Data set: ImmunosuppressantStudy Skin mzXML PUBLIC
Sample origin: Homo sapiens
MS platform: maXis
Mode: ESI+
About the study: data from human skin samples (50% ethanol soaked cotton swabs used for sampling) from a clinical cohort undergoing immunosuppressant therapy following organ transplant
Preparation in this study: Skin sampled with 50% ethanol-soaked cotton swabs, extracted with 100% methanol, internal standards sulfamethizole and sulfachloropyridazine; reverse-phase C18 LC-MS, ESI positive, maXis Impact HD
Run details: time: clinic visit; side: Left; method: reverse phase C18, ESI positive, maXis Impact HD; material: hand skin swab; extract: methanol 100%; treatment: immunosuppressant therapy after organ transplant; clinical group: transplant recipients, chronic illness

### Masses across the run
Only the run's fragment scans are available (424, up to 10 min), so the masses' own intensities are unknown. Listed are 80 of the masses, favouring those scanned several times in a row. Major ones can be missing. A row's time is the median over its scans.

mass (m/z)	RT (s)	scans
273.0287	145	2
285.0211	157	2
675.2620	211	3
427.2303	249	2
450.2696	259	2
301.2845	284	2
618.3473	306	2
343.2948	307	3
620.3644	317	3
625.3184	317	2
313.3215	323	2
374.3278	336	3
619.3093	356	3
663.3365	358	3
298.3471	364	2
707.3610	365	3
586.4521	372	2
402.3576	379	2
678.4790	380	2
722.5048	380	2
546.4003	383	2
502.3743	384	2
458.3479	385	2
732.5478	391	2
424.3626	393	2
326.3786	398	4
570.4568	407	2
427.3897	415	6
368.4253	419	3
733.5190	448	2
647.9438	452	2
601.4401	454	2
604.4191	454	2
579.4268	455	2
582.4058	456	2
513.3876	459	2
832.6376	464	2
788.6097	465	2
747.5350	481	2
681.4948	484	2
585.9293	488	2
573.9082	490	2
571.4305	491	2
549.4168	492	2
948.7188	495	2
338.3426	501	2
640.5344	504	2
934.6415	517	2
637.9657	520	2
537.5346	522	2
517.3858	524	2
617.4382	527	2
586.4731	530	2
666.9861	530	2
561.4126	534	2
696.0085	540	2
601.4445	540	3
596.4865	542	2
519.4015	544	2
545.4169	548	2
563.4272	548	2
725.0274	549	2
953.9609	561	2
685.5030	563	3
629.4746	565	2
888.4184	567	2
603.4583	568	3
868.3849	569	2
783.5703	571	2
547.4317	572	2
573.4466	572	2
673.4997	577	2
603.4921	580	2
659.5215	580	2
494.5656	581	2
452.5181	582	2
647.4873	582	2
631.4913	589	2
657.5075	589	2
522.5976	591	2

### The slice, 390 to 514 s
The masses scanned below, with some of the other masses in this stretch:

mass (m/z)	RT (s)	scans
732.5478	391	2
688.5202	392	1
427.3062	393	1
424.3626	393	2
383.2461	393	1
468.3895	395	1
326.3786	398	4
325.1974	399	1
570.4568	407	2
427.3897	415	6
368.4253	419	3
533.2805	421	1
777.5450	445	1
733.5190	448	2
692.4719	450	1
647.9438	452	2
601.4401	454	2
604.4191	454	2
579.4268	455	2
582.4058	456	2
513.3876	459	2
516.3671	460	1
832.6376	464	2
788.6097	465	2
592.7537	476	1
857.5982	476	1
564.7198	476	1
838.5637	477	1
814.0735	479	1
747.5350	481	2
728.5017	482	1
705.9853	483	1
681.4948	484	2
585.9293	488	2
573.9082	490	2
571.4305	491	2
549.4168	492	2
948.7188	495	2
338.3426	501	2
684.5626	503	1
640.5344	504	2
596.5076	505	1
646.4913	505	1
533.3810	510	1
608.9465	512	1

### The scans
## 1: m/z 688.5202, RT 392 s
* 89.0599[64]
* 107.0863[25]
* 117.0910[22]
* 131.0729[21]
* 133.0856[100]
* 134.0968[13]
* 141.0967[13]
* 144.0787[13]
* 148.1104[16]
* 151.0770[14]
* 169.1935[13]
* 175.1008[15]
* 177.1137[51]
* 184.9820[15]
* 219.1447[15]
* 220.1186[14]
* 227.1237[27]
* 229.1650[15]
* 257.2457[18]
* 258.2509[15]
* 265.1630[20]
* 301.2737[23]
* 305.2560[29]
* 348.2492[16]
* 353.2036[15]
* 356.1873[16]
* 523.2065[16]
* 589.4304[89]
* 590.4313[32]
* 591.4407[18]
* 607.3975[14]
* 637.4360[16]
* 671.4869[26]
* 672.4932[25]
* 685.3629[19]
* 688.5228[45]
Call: The ion is C34H74NO12+.
Assigned peaks:
- 688.5228 precursor
- 672.4932 C33H70NO12+
- 589.4304 C32H61O9+
- 301.2737 C18H37O3+
- 265.1630 C12H25O6+
- 220.1186 C9H18NO5+
- 117.0910 C6H13O2+
- 107.0863 C8H11+
- 89.0599 C4H9O2+

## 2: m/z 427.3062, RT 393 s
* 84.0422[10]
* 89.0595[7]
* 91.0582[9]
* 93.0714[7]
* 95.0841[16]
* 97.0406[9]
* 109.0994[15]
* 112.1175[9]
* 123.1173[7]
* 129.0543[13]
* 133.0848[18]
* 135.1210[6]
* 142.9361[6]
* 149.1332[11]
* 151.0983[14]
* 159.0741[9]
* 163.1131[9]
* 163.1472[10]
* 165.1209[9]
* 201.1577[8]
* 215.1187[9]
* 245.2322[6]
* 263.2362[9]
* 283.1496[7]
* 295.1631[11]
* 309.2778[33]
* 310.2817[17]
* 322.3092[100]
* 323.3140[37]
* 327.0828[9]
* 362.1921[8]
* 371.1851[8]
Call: Fragments with one fitting formula: 149.1332 C11H17+, 123.1173 C9H15+, 97.0406 C4H5N2O+, 89.0595 C4H9O2+.

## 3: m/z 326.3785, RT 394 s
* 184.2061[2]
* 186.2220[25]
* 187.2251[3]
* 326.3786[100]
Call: [M]+ of C22H48N: Didecyl-dimethylammonium, CCCCCCCCCC[N+](C)(C)CCCCCCCCCC, or an isomer much like it. Class: Organonitrogen compounds.
Assigned peaks:
- 326.3786 precursor
- 186.2220 C12H28N+
- 184.2061 C12H26N+

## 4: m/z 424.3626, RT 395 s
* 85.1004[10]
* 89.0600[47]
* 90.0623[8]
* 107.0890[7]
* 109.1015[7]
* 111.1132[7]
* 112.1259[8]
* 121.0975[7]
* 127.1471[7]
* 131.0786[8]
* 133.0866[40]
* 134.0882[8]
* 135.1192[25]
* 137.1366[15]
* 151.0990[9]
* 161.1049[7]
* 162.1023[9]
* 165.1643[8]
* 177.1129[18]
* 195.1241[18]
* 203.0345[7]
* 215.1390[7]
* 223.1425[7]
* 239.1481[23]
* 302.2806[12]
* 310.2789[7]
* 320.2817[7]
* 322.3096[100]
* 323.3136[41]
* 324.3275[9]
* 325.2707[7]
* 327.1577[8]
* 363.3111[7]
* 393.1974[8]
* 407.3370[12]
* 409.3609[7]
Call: The ion is C22H50NO6+. Class: Organooxygen compounds.
Assigned peaks:
- 407.3370 C22H47O6+
- 363.3111 C20H43O5+
- 324.3275 C21H42NO+
- 322.3096 C21H40NO+
- 320.2817 C17H38NO4+
- 239.1481 C10H23O6+
- 165.1643 C12H21+
- 109.1015 C8H13+
- 85.1004 C6H13+

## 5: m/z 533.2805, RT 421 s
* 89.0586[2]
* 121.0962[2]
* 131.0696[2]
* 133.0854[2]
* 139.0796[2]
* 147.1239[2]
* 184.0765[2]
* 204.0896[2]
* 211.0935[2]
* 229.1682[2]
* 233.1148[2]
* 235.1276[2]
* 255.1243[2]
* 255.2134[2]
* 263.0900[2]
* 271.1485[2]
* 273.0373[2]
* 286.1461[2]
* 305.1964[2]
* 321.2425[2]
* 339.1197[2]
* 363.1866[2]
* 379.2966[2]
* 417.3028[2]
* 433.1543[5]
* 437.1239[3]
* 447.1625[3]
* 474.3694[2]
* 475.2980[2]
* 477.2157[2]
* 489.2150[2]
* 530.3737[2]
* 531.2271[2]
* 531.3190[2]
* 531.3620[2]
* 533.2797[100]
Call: Fragments with one fitting formula: 147.1239 C5H15N4O+, 121.0962 C4H13N2O2+.

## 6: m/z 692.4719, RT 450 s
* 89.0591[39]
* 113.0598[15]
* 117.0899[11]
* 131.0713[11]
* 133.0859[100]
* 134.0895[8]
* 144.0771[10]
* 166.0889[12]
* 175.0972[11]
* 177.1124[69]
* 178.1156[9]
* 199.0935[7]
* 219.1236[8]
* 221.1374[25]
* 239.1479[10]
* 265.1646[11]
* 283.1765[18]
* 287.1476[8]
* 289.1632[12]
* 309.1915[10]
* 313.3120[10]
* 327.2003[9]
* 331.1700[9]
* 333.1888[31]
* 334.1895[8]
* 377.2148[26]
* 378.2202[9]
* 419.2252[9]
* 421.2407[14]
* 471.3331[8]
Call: Fragments with one fitting formula: 131.0713 C6H11O3+, 89.0591 C4H9O2+. Possible markers: 89.0591 (polyethylene glycol unit).

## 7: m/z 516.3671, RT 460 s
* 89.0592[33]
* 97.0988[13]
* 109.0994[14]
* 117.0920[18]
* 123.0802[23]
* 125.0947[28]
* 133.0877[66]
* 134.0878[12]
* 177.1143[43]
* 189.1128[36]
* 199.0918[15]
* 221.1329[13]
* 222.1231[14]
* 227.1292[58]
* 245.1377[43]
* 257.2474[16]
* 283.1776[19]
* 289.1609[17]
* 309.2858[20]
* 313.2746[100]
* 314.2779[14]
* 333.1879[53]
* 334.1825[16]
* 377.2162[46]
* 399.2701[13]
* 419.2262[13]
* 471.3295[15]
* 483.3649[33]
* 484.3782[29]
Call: Fragments with one fitting formula: 117.0920 C6H13O2+, 89.0592 C4H9O2+. Possible markers: 89.0592 (polyethylene glycol unit).

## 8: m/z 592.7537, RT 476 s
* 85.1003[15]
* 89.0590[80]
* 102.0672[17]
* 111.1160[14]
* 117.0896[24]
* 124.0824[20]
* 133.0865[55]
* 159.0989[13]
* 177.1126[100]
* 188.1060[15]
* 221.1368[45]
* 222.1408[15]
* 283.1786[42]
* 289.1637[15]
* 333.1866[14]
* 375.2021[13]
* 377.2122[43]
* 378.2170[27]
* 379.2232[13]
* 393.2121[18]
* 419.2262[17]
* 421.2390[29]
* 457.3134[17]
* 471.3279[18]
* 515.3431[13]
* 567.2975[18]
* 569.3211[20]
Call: Fragments with one fitting formula: 111.1160 C8H15+, 89.0590 C4H9O2+, 85.1003 C6H13+. Possible markers: 89.0590 (polyethylene glycol unit).

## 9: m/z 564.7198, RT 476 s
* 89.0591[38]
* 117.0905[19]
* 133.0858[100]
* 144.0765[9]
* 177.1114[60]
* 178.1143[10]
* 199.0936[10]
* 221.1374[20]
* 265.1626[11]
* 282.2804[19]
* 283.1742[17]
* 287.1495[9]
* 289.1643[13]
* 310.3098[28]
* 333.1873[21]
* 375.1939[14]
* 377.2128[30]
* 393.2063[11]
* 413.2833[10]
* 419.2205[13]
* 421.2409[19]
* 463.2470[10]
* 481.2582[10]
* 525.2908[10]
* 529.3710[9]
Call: Fragments with one fitting formula: 144.0765 C5H10N3O2+, 89.0591 C4H9O2+. Possible markers: 89.0591 (polyethylene glycol unit).

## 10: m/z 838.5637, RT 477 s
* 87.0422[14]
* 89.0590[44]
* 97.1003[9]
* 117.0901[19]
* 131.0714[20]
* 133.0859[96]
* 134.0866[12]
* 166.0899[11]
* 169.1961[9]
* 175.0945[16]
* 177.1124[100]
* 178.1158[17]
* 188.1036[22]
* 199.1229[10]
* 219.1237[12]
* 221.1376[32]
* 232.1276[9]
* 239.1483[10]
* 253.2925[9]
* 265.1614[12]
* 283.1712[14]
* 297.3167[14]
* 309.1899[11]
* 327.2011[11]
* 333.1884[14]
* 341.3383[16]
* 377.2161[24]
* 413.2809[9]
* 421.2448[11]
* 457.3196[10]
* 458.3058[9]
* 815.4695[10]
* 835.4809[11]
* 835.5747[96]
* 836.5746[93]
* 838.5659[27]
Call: Fragments with one fitting formula: 169.1961 C12H25+, 131.0714 C6H11O3+, 97.1003 C7H13+, 89.0590 C4H9O2+. Possible markers: 89.0590 (polyethylene glycol unit).

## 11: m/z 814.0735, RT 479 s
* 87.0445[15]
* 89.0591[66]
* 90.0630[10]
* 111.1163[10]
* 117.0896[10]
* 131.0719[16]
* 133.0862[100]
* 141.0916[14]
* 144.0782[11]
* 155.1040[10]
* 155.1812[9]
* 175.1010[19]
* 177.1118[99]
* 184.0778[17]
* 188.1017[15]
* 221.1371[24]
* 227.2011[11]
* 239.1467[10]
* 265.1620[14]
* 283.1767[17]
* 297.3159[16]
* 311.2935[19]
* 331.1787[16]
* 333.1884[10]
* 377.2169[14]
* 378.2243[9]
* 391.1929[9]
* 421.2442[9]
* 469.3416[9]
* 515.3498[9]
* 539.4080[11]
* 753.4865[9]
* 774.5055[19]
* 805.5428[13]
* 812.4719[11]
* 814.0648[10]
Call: Fragments with one fitting formula: 141.0916 C8H13O2+, 111.1163 C8H15+, 89.0591 C4H9O2+, 87.0445 C4H7O2+. Possible markers: 89.0591 (polyethylene glycol unit).

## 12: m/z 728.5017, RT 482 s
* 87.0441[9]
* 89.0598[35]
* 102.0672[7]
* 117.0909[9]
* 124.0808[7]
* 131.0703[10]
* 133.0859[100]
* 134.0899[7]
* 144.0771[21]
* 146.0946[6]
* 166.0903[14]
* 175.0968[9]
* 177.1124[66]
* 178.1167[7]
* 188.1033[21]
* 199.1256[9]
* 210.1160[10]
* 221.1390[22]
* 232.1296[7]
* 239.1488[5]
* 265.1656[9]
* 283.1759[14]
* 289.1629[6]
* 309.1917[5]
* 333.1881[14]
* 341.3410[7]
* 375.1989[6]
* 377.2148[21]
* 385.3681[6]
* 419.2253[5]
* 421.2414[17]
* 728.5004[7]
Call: Fragments with one fitting formula: 89.0598 C4H9O2+, 87.0441 C4H7O2+. Possible markers: 89.0598 (polyethylene glycol unit).

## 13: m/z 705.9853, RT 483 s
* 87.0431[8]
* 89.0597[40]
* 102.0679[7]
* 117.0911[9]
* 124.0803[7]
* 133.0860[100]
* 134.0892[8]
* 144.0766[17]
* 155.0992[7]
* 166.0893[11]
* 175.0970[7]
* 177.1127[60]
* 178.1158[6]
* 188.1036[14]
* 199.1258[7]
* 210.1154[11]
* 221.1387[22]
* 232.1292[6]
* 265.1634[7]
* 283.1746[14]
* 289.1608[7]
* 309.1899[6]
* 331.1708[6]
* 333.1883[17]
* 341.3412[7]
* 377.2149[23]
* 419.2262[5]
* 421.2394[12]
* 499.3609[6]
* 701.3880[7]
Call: Formula only (level 4): C18H21BrF3N5O14, [M+K]+.
Assigned peaks:
- 232.1292 C9H18N3O4+
- 188.1036 C7H14N3O3+
- 155.0992 C5H13F2N2O+
- 144.0766 C5H10N3O2+
- 117.0911 C6H13O2+
- 89.0597 C4H9O2+

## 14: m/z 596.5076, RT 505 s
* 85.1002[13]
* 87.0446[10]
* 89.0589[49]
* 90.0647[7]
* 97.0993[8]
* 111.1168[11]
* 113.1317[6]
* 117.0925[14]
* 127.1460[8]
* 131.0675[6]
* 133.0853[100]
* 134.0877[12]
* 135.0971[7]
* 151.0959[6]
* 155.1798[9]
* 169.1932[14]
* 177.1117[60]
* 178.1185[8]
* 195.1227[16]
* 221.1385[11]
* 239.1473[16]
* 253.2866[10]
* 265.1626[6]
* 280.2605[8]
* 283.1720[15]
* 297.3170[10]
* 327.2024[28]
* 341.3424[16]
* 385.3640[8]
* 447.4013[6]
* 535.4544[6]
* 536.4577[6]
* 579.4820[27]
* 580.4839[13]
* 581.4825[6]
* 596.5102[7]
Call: C32H70NO8+; most likely C32H66O8 as [M+NH4]+. No structure assigned.
Chance of each structure for C32H66O8 [M+NH4]+:
- CCCCCCCCCCCCCCCCCCOCCOCCOCCOCCOCCOCCOCCO (0.52)
- none of these (0.48)
Assigned peaks:
- 596.5102 precursor
- 579.4820 C32H67O8+
- 535.4544 C30H63O7+
- 327.2024 C14H31O8+
- 297.3170 C20H41O+
- 195.1227 C8H19O5+
- 155.1798 C11H23+
- 151.0959 C6H15O4+
- 113.1317 C8H17+
- 111.1168 C8H15+
- 87.0446 C4H7O2+
- 85.1002 C6H13+

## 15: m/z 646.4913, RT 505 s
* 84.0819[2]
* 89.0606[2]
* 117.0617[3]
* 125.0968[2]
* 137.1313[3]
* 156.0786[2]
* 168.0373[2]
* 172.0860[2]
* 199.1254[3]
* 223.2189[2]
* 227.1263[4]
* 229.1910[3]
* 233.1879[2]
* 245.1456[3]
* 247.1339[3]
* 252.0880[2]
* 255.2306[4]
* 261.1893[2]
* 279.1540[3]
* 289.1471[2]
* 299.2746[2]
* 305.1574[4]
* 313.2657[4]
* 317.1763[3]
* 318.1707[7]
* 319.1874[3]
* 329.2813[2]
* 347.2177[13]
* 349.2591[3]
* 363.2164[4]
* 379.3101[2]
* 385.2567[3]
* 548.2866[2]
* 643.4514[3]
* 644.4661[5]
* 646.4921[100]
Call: Fragments with one fitting formula: 125.0968 C8H13O+, 89.0606 C4H9O2+. Possible markers: 89.0606 (polyethylene glycol unit).

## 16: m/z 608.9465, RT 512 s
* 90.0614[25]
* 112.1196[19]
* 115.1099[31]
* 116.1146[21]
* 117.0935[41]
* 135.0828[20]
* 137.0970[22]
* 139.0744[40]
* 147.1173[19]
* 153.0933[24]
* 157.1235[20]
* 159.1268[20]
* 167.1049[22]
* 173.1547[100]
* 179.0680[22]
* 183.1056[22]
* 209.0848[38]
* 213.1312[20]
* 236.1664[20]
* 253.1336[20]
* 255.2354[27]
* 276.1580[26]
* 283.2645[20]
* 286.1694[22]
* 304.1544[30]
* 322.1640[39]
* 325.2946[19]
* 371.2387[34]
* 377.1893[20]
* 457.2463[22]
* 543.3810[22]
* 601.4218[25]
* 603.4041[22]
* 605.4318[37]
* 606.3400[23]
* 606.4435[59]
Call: Fragments with one fitting formula: 173.1547 C10H21O2+, 147.1173 C11H15+, 137.0970 C9H13O+.

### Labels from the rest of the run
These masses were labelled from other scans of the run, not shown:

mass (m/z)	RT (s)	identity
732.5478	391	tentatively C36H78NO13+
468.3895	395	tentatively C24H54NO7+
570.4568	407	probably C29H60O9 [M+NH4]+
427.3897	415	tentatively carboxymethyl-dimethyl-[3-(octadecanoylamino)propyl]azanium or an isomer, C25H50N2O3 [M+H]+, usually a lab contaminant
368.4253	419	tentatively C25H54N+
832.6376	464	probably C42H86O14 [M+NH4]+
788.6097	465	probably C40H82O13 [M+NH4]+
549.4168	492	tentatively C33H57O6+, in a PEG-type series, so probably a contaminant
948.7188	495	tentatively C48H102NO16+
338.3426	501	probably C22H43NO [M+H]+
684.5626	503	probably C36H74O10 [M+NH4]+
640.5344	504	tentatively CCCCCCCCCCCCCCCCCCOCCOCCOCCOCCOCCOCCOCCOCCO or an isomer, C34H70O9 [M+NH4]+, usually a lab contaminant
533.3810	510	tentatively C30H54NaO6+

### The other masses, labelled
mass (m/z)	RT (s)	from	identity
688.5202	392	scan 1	C34H74NO12+
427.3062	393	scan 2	unknown
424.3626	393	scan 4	C22H50NO6+
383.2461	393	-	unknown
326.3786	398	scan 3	Didecyl-dimethylammonium or an isomer, C22H48N [M]+, usually a lab contaminant
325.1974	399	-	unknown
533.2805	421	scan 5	unknown
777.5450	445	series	probably an ethoxylated polymer, one of a series 44.026 Da apart in neutral mass
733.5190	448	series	probably an ethoxylated polymer, one of a series 44.026 Da apart in neutral mass
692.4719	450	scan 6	unknown
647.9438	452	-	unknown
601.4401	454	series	probably an ethoxylated polymer, one of a series 44.026 Da apart in neutral mass
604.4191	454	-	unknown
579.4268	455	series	probably an ethoxylated polymer, one of a series 44.026 Da apart in neutral mass
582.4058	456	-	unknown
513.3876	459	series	probably an ethoxylated polymer, one of a series 44.026 Da apart in neutral mass
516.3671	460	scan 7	unknown
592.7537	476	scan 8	unknown
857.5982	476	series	probably an ethoxylated polymer, one of a series 44.026 Da apart in neutral mass
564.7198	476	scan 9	unknown
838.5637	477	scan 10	unknown
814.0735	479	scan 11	unknown
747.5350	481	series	probably an ethoxylated polymer, one of a series 44.026 Da apart in neutral mass
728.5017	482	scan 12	unknown
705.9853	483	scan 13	probably C18H21BrF3N5O14 [M+K]+
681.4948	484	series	probably an ethoxylated polymer, one of a series 44.026 Da apart in neutral mass
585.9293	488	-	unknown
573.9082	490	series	probably an ethoxylated polymer, one of a series 44.026 Da apart in neutral mass
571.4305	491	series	probably an ethoxylated polymer, one of a series 44.026 Da apart in neutral mass
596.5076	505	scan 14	probably C32H66O8 [M+NH4]+
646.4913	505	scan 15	unknown
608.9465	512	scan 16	unknown